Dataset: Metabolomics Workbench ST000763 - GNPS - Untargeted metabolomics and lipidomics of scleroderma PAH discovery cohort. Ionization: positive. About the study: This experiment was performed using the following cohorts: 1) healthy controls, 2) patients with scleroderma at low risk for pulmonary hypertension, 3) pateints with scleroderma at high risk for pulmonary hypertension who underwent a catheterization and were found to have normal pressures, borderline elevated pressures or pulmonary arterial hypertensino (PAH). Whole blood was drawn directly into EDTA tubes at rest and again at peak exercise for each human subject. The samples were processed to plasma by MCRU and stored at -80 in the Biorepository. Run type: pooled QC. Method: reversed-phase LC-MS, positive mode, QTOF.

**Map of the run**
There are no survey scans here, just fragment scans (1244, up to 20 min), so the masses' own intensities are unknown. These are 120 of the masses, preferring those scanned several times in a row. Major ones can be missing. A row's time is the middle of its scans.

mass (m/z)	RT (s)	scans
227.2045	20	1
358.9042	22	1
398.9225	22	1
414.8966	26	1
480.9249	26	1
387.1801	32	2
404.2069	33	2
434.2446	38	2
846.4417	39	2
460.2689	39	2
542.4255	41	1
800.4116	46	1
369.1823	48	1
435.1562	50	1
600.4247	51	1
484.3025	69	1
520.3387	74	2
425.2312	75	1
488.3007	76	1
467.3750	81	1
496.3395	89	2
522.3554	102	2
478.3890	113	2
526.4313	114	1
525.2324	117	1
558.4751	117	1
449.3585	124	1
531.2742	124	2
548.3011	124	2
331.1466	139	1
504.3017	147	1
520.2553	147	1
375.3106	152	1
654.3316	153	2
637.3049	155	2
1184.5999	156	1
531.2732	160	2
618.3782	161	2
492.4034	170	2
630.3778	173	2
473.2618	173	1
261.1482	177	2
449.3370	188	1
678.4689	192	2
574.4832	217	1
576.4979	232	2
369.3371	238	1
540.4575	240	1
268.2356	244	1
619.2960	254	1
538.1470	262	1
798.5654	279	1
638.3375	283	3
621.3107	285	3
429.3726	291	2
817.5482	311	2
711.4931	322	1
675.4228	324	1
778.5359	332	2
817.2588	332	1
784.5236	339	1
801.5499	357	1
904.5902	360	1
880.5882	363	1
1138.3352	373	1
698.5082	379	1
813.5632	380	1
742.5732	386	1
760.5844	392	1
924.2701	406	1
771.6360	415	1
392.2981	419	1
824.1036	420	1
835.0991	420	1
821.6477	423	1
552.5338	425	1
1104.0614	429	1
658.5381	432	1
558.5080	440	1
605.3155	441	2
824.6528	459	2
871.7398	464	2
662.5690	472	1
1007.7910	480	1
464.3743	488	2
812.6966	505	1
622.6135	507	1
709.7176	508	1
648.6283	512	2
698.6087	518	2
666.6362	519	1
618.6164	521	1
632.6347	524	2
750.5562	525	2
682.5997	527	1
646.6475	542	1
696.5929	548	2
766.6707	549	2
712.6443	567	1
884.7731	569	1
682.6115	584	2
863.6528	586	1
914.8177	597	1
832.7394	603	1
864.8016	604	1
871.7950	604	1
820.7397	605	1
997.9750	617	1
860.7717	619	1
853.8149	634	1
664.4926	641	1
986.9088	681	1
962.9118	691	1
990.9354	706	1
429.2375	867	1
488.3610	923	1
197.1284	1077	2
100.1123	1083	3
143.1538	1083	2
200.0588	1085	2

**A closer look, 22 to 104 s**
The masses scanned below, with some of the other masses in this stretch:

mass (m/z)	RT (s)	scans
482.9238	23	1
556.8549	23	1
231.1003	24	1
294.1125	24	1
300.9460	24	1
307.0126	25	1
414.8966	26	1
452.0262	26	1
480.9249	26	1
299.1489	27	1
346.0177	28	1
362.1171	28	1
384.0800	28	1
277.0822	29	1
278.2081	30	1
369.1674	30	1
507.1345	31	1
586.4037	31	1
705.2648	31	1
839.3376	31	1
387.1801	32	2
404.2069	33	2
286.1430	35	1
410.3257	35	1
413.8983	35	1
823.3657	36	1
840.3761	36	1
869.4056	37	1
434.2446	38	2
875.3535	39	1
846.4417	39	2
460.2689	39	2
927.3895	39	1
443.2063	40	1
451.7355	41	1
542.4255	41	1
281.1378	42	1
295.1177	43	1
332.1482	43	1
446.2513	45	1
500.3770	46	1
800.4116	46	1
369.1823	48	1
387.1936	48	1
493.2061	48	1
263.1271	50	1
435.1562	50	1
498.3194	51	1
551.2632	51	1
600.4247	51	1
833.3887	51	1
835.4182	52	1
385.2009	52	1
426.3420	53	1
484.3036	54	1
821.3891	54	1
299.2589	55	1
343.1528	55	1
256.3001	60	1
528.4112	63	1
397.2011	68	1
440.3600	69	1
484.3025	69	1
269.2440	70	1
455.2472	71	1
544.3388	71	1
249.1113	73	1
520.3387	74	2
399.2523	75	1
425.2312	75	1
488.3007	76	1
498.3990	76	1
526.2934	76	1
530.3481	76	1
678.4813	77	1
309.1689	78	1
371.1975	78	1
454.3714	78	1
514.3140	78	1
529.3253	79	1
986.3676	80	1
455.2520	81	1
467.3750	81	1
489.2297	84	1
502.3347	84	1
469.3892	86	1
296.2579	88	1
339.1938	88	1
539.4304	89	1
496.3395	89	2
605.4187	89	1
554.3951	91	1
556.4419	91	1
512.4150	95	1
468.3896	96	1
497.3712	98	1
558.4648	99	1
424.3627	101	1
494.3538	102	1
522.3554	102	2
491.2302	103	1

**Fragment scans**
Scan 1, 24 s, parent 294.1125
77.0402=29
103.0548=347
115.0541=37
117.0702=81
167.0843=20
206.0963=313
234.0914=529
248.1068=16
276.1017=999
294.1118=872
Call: Neutral formula C18H15NO3 ([M+H]+); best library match oxaprozin, SMILES C(CC(=O)O)c1nc(-c2ccccc2)c(-c2ccccc2)o1.
Peak formulas, by exact mass:
m/z 103.0548 C8H7+
m/z 117.0702 C9H9+
m/z 206.0963 C15H12N+ loss of C3H4O3
m/z 234.0914 C16H12NO+ loss of C2H4O2
m/z 276.1017 C18H14NO2+ loss of H2O
m/z 294.1118 C18H16NO3+ (precursor)

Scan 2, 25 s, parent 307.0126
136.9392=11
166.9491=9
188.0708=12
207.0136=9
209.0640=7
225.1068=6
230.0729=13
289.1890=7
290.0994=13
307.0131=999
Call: Tentative composition C15H9NaO4P+. A better scan would help confirm this.

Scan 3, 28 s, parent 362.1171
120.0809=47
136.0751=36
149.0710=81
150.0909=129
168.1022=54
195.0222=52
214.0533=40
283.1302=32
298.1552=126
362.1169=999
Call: C17H19N3O4S, seen as [M+H]+; assigned to Omeprazole sulfone, COc1ccc2nc(S(=O)(=O)Cc3ncc(C)c(OC)c3C)[nH]c2c1. Estimated probability 0.92. Likely class: Benzimidazoles.
Possible structures for C17H19N3O4S [M+H]+ (probability):
0.92 Omeprazole sulfone, COc1ccc2nc(S(=O)(=O)Cc3ncc(C)c(OC)c3C)[nH]c2c1
0.08 not listed
Peak formulas, by exact mass:
m/z 120.0809 C8H10N+
m/z 136.0751 C8H10NO+
m/z 149.0710 C8H9N2O+
m/z 150.0909 C9H12NO+
m/z 168.1022 C9H14NO2+
m/z 214.0533 C9H12NO3S+
m/z 283.1302 C16H17N3O2+•
m/z 298.1552 C17H20N3O2+ loss of O2S
m/z 362.1169 C17H20N3O4S+ (precursor)

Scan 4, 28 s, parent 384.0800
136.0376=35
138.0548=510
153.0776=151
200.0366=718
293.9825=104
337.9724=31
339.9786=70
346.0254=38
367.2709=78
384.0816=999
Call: Level 3: C16H15F2N3O4S | [M+H]+ | Pantoprazole or isomer | COc1ccnc(CS(=O)c2nc3ccc(OC(F)F)cc3[nH]2)c1OC.
Peak formulas, by exact mass:
m/z 138.0548 C7H8NO2+
m/z 153.0776 C8H11NO2+•
m/z 384.0816 C16H16F2N3O4S+ (precursor)

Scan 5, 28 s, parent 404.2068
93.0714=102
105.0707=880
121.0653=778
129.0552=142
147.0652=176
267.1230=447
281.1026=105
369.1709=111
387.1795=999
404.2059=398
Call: Likely formula C22H26O6 ([M+NH4]+, ion C22H30NO6+). Estimated probability 0.99.
Possible structures for C22H26O6 [M+NH4]+ (probability):
0.47 Cc1ccc(C2OC3COC(c4ccc(C)cc4)OC3C(C(O)CO)O2)cc1
0.06 Cc1cccc(C2OC3COC(c4cccc(C)c4)OC3C(C(O)CO)O2)c1
0.05 Cc1ccccc1C1OC2COC(c3ccccc3C)OC2C(C(O)CO)O1
0.04 Cc1ccc(C2OCC(C3OC(c4ccc(C)cc4)OC3C(O)CO)O2)cc1
0.38 not listed
Peak formulas, by exact mass:
m/z 105.0707 C8H9+
m/z 121.0653 C8H9O+
m/z 129.0552 C6H9O3+
m/z 147.0652 C6H11O4+
m/z 267.1230 C14H19O5+
m/z 281.1026 C14H17O6+
m/z 369.1709 C22H25O5+ loss of H2O + NH3
m/z 387.1795 C22H27O6+ loss of NH3
m/z 404.2059 C22H30NO6+ (precursor)

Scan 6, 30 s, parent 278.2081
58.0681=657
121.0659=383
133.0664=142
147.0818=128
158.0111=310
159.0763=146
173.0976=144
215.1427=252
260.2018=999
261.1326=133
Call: No confident formula. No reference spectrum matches.

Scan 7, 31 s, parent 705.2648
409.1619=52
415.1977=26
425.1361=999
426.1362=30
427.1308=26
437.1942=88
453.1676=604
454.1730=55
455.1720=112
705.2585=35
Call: Ranked ion formulas (unconfirmed): C35H40F3N2O10+ 0.81. Top candidate: [M+H]+ of C35H39F3N2O10. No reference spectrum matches.

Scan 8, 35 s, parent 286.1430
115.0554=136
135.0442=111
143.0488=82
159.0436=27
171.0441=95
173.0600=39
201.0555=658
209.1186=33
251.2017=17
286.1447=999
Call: Piperine, C17H19NO3, [M+H]+, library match (level 2). SMILES O=C(C=CC=Cc1ccc2c(c1)OCO2)N1CCCCC1 Stereochemistry is not determined.
Peak formulas, by exact mass:
m/z 115.0554 C9H7+
m/z 135.0442 C8H7O2+
m/z 143.0488 C10H7O+
m/z 159.0436 C10H7O2+
m/z 171.0441 C11H7O2+
m/z 173.0600 C11H9O2+
m/z 201.0555 C12H9O3+ loss of C5H11N
m/z 286.1447 C17H20NO3+ (precursor)

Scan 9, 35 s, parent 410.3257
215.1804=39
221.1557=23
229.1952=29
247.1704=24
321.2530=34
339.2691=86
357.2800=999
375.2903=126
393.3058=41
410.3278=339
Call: [M+NH4]+ of C24H40O4: ChenoDeoxyCholic acid, CC(CCC(=O)O)C1CCC2C3C(O)CC4CC(O)CCC4(C)C3CCC12C, or an isomer much like it. Estimated probability 0.96. Likely class: Steroids and steroid derivatives.
Peak formulas, by exact mass:
m/z 339.2691 C24H35O+
m/z 357.2800 C24H37O2+ loss of 2 H2O + NH3
m/z 375.2903 C24H39O3+ loss of H2O + NH3
m/z 410.3278 C24H44NO4+ (precursor)

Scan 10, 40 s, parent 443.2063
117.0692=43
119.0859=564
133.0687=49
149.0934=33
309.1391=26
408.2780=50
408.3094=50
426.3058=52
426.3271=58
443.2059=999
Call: Tentative composition C25H31O7+. Another ion of the same compound would help confirm this. Estimated probability 0.54.
Peak formulas, by exact mass:
m/z 117.0692 C9H9+
m/z 119.0859 C9H11+
m/z 443.2059 C25H31O7+ (precursor)

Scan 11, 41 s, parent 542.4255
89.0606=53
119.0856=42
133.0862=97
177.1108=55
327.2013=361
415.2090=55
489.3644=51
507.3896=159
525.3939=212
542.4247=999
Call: Mass differences fit H2O + NH3 to 507.3896. By mass alone: 119.0856 C9H11+, 89.0606 C4H9O2+. No confident formula. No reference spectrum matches.

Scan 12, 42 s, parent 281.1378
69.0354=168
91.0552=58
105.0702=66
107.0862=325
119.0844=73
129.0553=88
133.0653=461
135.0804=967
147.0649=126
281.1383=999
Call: The ion is C15H21O5+. Estimated probability 0.99.
Peak formulas, by exact mass:
m/z 91.0552 C7H7+
m/z 105.0702 C8H9+
m/z 107.0862 C8H11+
m/z 129.0553 C6H9O3+
m/z 133.0653 C9H9O+
m/z 135.0804 C9H11O+
m/z 147.0649 C6H11O4+
m/z 281.1383 C15H21O5+ (precursor)

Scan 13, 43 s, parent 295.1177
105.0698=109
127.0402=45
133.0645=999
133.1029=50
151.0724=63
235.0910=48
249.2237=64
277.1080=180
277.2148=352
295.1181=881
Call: Tentative composition C15H19O6+. A better scan would help confirm this. Estimated probability 0.75.
Peak formulas, by exact mass:
m/z 105.0698 C8H9+
m/z 127.0402 C6H7O3+
m/z 133.0645 C9H9O+
m/z 277.1080 C15H17O5+ loss of H2O
m/z 295.1181 C15H19O6+ (precursor)

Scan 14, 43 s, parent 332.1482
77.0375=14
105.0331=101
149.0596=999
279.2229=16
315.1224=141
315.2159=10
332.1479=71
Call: [M+NH4]+ of C18H18O5, probably Diethylene glycol dibenzoate, O=C(OCCOCCOC(=O)c1ccccc1)c1ccccc1. Estimated probability 0.87. Likely class: Benzene and substituted derivatives.
Possible structures for C18H18O5 [M+NH4]+ (probability):
0.87 Diethylene glycol dibenzoate, O=C(OCCOCCOC(=O)c1ccccc1)c1ccccc1
0.13 not listed
Peak formulas, by exact mass:
m/z 105.0331 C7H5O+ benzoyl
m/z 149.0596 C9H9O2+
m/z 315.1224 C18H19O5+ loss of NH3
m/z 332.1479 C18H22NO5+ (precursor)

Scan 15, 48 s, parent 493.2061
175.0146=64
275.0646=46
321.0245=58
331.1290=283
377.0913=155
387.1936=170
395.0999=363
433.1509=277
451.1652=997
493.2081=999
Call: Ranked ion formulas (unconfirmed): C26H29N4O6+ 0.15. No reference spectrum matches.

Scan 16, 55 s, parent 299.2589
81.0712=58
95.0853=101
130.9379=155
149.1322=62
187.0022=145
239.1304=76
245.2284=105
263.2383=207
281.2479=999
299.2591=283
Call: Likely formula C18H34O3 ([M+H]+, ion C18H35O3+). Estimated probability 0.94. Likely class: Fatty Acyls.
Possible structures for C18H34O3 [M+H]+ (probability):
0.16 10-Oxooctadecanoic acid, CCCCCCCCC(=O)CCCCCCCCC(=O)O
0.07 FA 18:1+1O, CCCCCCCCC1OC1CCCCCCCC(=O)O
0.04 9-Oxooctadecanoic acid, CCCCCCCCCC(=O)CCCCCCCC(=O)O
0.04 8-oxo-octadecanoic acid, CCCCCCCCCCC(=O)CCCCCCC(=O)O
0.69 not listed
Peak formulas, by exact mass:
m/z 81.0712 C6H9+
m/z 95.0853 C7H11+
m/z 149.1322 C11H17+
m/z 245.2284 C18H29+ loss of 3 H2O
m/z 263.2383 C18H31O+ loss of 2 H2O
m/z 281.2479 C18H33O2+ loss of H2O
m/z 299.2591 C18H35O3+ (precursor)

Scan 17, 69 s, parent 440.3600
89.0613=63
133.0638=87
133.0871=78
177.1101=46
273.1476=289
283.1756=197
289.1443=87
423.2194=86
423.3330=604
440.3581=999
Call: Likely formula C22H46O7 ([M+NH4]+, ion C22H50NO7+). Estimated probability 0.84. Likely class: Organooxygen compounds. A better scan would help confirm this.
Possible structures for C22H46O7 [M+NH4]+ (probability):
0.39 CCCCCCCCCCOCCOCCOCCOCCOCCOCCO
0.04 CC(C)CCCCCCCOCCOCCOCCOCCOCCOCCO
0.03 CCC(C)CCCCCCOCCOCCOCCOCCOCCOCCO (in silico)
0.54 not listed
Peak formulas, by exact mass:
m/z 133.0871 C6H13O3+
m/z 283.1756 C12H27O7+
m/z 423.3330 C22H47O7+ loss of NH3
m/z 440.3581 C22H50NO7+ (precursor)

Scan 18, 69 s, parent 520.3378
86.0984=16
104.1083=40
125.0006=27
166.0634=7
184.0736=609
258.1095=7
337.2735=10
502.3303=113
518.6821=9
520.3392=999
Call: [M+H]+ of LPC 18:2, C26H50NO7P (rule-based lipid annotation).
Peak formulas, by exact mass:
m/z 104.1083 C5H14NO+
m/z 125.0006 C2H6O4P+
m/z 184.0736 C5H15NO4P+
m/z 502.3303 C26H49NO6P+ loss of H2O
m/z 520.3392 C26H51NO7P+ (precursor)

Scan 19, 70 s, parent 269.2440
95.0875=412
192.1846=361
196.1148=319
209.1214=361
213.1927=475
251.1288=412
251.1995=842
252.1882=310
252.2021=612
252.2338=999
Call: No confident formula. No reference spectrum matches.

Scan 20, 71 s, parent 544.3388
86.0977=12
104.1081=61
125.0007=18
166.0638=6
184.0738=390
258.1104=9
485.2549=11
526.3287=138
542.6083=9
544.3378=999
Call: LPC 20:4, C28H50NO7P, [M+H]+; lysophosphatidylcholine by its class-specific fragments. Double-bond position and branching are not determined.
Peak formulas, by exact mass:
m/z 104.1081 C5H14NO+
m/z 125.0007 C2H6O4P+
m/z 184.0738 C5H15NO4P+
m/z 526.3287 C28H49NO6P+ loss of H2O
m/z 544.3378 C28H51NO7P+ (precursor)

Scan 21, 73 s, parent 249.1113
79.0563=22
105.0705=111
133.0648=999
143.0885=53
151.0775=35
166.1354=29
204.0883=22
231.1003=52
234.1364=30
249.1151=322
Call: Likely formula C14H16O4 ([M+H]+, ion C14H17O4+). A better scan would help confirm this. Estimated probability 0.71.
Peak formulas, by exact mass:
m/z 105.0705 C8H9+
m/z 133.0648 C9H9O+
m/z 249.1151 C14H17O4+ (precursor)

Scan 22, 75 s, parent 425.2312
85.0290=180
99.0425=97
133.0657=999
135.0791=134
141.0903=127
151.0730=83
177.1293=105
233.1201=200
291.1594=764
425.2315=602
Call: Tentative composition C26H33O5+. A better scan would help confirm this. Estimated probability 0.65.
Peak formulas, by exact mass:
m/z 85.0290 C4H5O2+
m/z 133.0657 C9H9O+
m/z 141.0903 C8H13O2+
m/z 291.1594 C17H23O4+
m/z 425.2315 C26H33O5+ (precursor)

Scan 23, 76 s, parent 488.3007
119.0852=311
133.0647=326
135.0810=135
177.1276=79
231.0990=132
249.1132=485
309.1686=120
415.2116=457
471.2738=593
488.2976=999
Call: Tentative composition C28H42NO6+. Estimated probability 0.89.
Peak formulas, by exact mass:
m/z 119.0852 C9H11+
m/z 133.0647 C9H9O+
m/z 135.0810 C9H11O+
m/z 177.1276 C12H17O+
m/z 249.1132 C14H17O4+
m/z 309.1686 C17H25O5+
m/z 415.2116 C24H31O6+ loss of C4H11N
m/z 471.2738 C28H39O6+ loss of NH3
m/z 488.2976 C28H42NO6+ (precursor)

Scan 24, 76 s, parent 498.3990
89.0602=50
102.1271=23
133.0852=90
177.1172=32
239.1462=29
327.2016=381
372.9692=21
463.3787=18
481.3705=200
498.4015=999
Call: Tentative composition C25H56NO8+. A better scan would help confirm this. Estimated probability 0.73.
Possible structures for C25H52O8 [M+NH4]+ (probability):
0.08 CCCCCCCCCC(C)OCCOCCOCCOCCOCCOCCOCCO (in silico)
0.07 CCCCCCCCCCCOCCOCCOCCOCCOCCOCCOCCO
0.85 not listed
Peak formulas, by exact mass:
m/z 89.0602 C4H9O2+
m/z 133.0852 C6H13O3+
m/z 327.2016 C14H31O8+
m/z 498.4015 C25H56NO8+ (precursor)

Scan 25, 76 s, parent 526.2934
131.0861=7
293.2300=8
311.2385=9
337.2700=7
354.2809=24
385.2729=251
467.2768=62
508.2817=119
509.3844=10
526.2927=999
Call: [M+H]+ of LPE 22:6, C27H44NO7P (rule-based lipid annotation).
Peak formulas, by exact mass:
m/z 354.2809 C24H36NO+
m/z 508.2817 C27H43NO6P+ loss of H2O
m/z 526.2927 C27H45NO7P+ (precursor)

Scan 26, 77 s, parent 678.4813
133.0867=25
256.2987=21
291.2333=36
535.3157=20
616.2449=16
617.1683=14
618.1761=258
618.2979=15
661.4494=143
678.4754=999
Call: Tentative composition C35H68NO11+.

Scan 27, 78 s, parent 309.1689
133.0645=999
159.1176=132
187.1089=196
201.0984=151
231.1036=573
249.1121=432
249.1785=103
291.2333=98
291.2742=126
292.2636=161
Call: Tentative composition C17H25O5+. A better scan would help confirm this. Estimated probability 0.73.
Peak formulas, by exact mass:
m/z 133.0645 C9H9O+
m/z 159.1176 C12H15+
m/z 231.1036 C14H15O3+
m/z 249.1121 C14H17O4+ loss of C3H8O

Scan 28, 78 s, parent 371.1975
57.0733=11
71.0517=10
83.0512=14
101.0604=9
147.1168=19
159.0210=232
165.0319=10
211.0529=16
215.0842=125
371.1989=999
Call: Likely metal adduct ion. Estimated probability 0.51.

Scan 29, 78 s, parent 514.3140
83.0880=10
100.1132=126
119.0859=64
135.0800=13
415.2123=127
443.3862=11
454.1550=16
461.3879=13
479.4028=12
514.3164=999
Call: By mass alone: 119.0859 C9H11+, 100.1132 C6H14N+. Ranked ion formulas (unconfirmed): C30H44NO6+ 0.16. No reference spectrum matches.

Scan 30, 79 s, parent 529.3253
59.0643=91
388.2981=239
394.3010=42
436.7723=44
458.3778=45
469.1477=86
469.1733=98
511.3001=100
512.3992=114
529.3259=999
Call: Tentative composition C30H45N2O6+. Another ion of the same compound would help confirm this.

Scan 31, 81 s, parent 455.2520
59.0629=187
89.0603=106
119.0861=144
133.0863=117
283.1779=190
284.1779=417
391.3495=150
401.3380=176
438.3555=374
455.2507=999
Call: By mass alone: 119.0861 C9H11+, 89.0603 C4H9O2+. Commonly read as 89.0603 (polyethylene glycol unit), though other structures fit. No confident formula. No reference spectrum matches.

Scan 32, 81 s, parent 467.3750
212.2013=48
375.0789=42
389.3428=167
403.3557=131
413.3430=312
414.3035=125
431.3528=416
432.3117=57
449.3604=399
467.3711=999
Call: Tentative composition C28H51O5+. A better scan would help confirm this. Estimated probability 0.75.
Peak formulas, by exact mass:
m/z 389.3428 C26H45O2+ loss of C2H6O3
m/z 403.3557 C27H47O2+ loss of CH2O2 + H2O
m/z 413.3430 C28H45O2+ loss of 3 H2O
m/z 431.3528 C28H47O3+ loss of 2 H2O
m/z 449.3604 C28H49O4+ loss of H2O
m/z 467.3711 C28H51O5+ (precursor)

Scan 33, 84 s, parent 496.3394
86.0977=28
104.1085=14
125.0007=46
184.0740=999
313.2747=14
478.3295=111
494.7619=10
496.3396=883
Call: The ion is C24H51NO7P+. Estimated probability 0.99. Likely class: Glycerophospholipids.
Peak formulas, by exact mass:
m/z 125.0007 C2H6O4P+
m/z 184.0740 C5H15NO4P+
m/z 478.3295 C24H49NO6P+ loss of H2O
m/z 496.3396 C24H51NO7P+ (precursor)

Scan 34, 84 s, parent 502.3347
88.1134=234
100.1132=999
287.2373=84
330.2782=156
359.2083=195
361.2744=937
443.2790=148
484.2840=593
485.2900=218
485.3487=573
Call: By mass alone: 100.1132 C6H14N+, 88.1134 C5H14N+. No confident formula. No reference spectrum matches.

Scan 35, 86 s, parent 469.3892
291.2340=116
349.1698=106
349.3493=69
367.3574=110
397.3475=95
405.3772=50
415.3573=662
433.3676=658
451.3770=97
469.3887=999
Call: Likely formula C28H52O5 ([M+H]+, ion C28H53O5+). Estimated probability 0.87.
Peak formulas, by exact mass:
m/z 349.3493 C24H45O+
m/z 367.3574 C24H47O2+
m/z 397.3475 C28H45O+
m/z 415.3573 C28H47O2+ loss of 3 H2O
m/z 433.3676 C28H49O3+ loss of 2 H2O
m/z 451.3770 C28H51O4+ loss of H2O
m/z 469.3887 C28H53O5+ (precursor)

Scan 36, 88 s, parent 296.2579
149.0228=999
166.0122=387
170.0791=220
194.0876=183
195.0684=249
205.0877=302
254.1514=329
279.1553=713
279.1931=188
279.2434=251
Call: No confident formula. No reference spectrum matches.

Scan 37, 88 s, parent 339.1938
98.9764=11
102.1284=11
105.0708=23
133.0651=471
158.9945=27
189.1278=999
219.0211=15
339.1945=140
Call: The ion is C22H27O3+. Estimated probability 0.99.
Peak formulas, by exact mass:
m/z 133.0651 C9H9O+
m/z 189.1278 C13H17O+
m/z 339.1945 C22H27O3+ (precursor)

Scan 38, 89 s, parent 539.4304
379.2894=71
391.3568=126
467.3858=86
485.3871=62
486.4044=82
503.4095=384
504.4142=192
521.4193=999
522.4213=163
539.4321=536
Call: Likely formula C32H58O6 ([M+H]+, ion C32H59O6+). Estimated probability 0.71.
Possible structures for C32H58O6 [M+H]+ (probability):
0.11 13,20-dioxodotriacontanedioic acid, O=C(O)CCCCCCCCCCCC(=O)CCCCCCC(=O)CCCCCCCCCCCC(=O)O
0.89 not listed
Peak formulas, by exact mass:
m/z 391.3568 C26H47O2+
m/z 485.3871 C28H53O6+ loss of C4H6
m/z 503.4095 C32H55O4+ loss of 2 H2O
m/z 521.4193 C32H57O5+ loss of H2O
m/z 539.4321 C32H59O6+ (precursor)

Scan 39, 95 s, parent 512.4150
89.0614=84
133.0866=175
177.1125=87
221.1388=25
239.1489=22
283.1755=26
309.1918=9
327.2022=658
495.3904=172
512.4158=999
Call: Likely formula C26H54O8 ([M+NH4]+, ion C26H58NO8+). Estimated probability 0.97. Likely class: Organooxygen compounds.
Possible structures for C26H54O8 [M+NH4]+ (probability):
0.18 Dodecylheptaglycol, CCCCCCCCCCCCOCCOCCOCCOCCOCCOCCOCCO
0.07 CCCCCCCCCCC(C)OCCOCCOCCOCCOCCOCCOCCO (in silico)
0.06 CCCCCCCC(CCCC)OCCOCCOCCOCCOCCOCCOCCO
0.69 not listed
Peak formulas, by exact mass:
m/z 133.0866 C6H13O3+
m/z 177.1125 C8H17O4+
m/z 283.1755 C12H27O7+
m/z 327.2022 C14H31O8+
m/z 495.3904 C26H55O8+ loss of NH3
m/z 512.4158 C26H58NO8+ (precursor)

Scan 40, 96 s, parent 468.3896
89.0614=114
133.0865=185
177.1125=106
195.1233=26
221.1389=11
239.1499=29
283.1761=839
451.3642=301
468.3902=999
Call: Likely formula C24H50O7 ([M+NH4]+, ion C24H54NO7+). Estimated probability 0.98. Likely class: Organooxygen compounds.
Possible structures for C24H50O7 [M+NH4]+ (probability):
0.45 Hexaethylene glycol monododecyl ether, CCCCCCCCCCCCOCCOCCOCCOCCOCCOCCO
0.04 CCCCCCCCCCC(C)OCCOCCOCCOCCOCCOCCO (in silico)
0.03 CCCCCCCC(CCCC)OCCOCCOCCOCCOCCOCCO
0.48 not listed
Peak formulas, by exact mass:
m/z 283.1761 C12H27O7+
m/z 451.3642 C24H51O7+ loss of NH3
m/z 468.3902 C24H54NO7+ (precursor)

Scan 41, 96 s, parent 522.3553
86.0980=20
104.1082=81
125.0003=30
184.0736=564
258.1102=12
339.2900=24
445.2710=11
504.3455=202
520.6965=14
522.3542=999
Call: Fragments are those of a lysophosphatidylcholine. Mass fits LPC 18:1, C26H52NO7P, as [M+H]+.
Peak formulas, by exact mass:
m/z 104.1082 C5H14NO+
m/z 125.0003 C2H6O4P+
m/z 184.0736 C5H15NO4P+
m/z 339.2900 C21H39O3+
m/z 504.3455 C26H51NO6P+ loss of H2O
m/z 522.3542 C26H53NO7P+ (precursor)

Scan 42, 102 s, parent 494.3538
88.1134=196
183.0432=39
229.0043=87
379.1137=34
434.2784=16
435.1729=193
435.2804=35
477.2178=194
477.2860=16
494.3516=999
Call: Mass differences fit C3H9N to 435.2804. By mass alone: 88.1134 C5H14N+. No confident formula. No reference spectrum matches.

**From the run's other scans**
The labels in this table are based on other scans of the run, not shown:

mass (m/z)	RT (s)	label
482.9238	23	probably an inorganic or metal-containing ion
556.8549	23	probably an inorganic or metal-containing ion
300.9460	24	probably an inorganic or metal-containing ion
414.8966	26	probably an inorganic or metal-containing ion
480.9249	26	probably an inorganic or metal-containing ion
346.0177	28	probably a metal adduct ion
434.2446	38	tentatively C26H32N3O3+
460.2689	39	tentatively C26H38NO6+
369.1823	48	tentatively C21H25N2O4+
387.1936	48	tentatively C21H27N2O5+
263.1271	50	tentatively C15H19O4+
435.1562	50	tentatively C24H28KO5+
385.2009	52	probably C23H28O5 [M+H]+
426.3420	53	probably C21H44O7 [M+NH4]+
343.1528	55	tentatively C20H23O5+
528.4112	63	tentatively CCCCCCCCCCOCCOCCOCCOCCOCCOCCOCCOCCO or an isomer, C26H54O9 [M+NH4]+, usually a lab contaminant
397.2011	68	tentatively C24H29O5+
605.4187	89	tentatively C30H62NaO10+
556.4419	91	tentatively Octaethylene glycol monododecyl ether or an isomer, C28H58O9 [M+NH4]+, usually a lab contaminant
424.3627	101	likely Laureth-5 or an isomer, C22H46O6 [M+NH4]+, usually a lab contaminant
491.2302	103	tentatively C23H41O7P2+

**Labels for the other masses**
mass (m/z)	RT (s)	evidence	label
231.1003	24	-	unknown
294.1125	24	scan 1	putatively oxaprozin, C18H15NO3 [M+H]+
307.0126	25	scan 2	tentatively C15H9NaO4P+
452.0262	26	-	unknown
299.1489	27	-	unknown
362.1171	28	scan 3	Omeprazole sulfone, C17H19N3O4S [M+H]+
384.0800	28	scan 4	tentatively Pantoprazole or an isomer, C16H15F2N3O4S [M+H]+
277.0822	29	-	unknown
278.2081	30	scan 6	unknown
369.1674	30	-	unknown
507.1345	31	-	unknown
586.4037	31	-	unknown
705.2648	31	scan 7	unknown
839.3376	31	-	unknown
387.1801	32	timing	probably [M+H]+ of the molecule that gives 404.2069 (C22H26O6)
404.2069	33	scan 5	probably C22H26O6 [M+NH4]+
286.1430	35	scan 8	putatively Piperine, C17H19NO3 [M+H]+
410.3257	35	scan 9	ChenoDeoxyCholic acid or an isomer, C24H40O4 [M+NH4]+
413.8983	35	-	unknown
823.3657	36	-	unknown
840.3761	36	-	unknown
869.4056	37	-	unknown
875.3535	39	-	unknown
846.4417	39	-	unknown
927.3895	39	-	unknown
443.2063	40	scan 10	tentatively C25H31O7+
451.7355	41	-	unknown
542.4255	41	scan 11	unknown
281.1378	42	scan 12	C15H21O5+
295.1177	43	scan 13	tentatively C15H19O6+
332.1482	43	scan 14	likely Diethylene glycol dibenzoate, C18H18O5 [M+NH4]+, usually a lab contaminant
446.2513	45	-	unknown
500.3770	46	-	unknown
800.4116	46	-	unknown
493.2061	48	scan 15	unknown
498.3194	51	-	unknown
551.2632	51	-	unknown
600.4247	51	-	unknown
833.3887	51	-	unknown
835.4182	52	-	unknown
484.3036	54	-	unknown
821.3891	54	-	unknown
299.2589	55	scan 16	probably C18H34O3 [M+H]+
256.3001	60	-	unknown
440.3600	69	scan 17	probably C22H46O7 [M+NH4]+
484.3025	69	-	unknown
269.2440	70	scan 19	unknown
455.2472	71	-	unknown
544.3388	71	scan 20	LPC 20:4, C28H50NO7P [M+H]+
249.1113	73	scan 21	probably C14H16O4 [M+H]+
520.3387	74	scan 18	LPC 18:2, C26H50NO7P [M+H]+
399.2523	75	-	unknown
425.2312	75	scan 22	tentatively C26H33O5+
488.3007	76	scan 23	tentatively C28H42NO6+
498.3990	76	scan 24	tentatively C25H56NO8+
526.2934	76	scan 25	LPE 22:6, C27H44NO7P [M+H]+
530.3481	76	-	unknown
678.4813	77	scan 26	tentatively C35H68NO11+
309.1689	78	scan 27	tentatively C17H25O5+
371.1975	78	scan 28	probably a metal adduct ion
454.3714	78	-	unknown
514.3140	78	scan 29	unknown
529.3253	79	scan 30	tentatively C30H45N2O6+
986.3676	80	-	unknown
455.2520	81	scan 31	unknown
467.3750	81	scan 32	tentatively C28H51O5+
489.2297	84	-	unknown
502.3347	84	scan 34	unknown
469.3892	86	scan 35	probably C28H52O5 [M+H]+
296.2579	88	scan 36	unknown
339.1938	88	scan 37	C22H27O3+
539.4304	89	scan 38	probably C32H58O6 [M+H]+
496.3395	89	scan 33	C24H51NO7P+
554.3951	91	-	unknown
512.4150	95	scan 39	probably C26H54O8 [M+NH4]+, in a PEG-type series, so probably a contaminant
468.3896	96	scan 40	probably C24H50O7 [M+NH4]+, in a PEG-type series, so probably a contaminant
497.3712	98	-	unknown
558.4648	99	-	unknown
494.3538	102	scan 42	unknown
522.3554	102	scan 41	LPC 18:1, C26H52NO7P [M+H]+

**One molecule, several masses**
- At 33 s, 2 masses probably come from one molecule, C22H26O6: 404.2069 [M+NH4]+ and 387.1801 [M+H]+.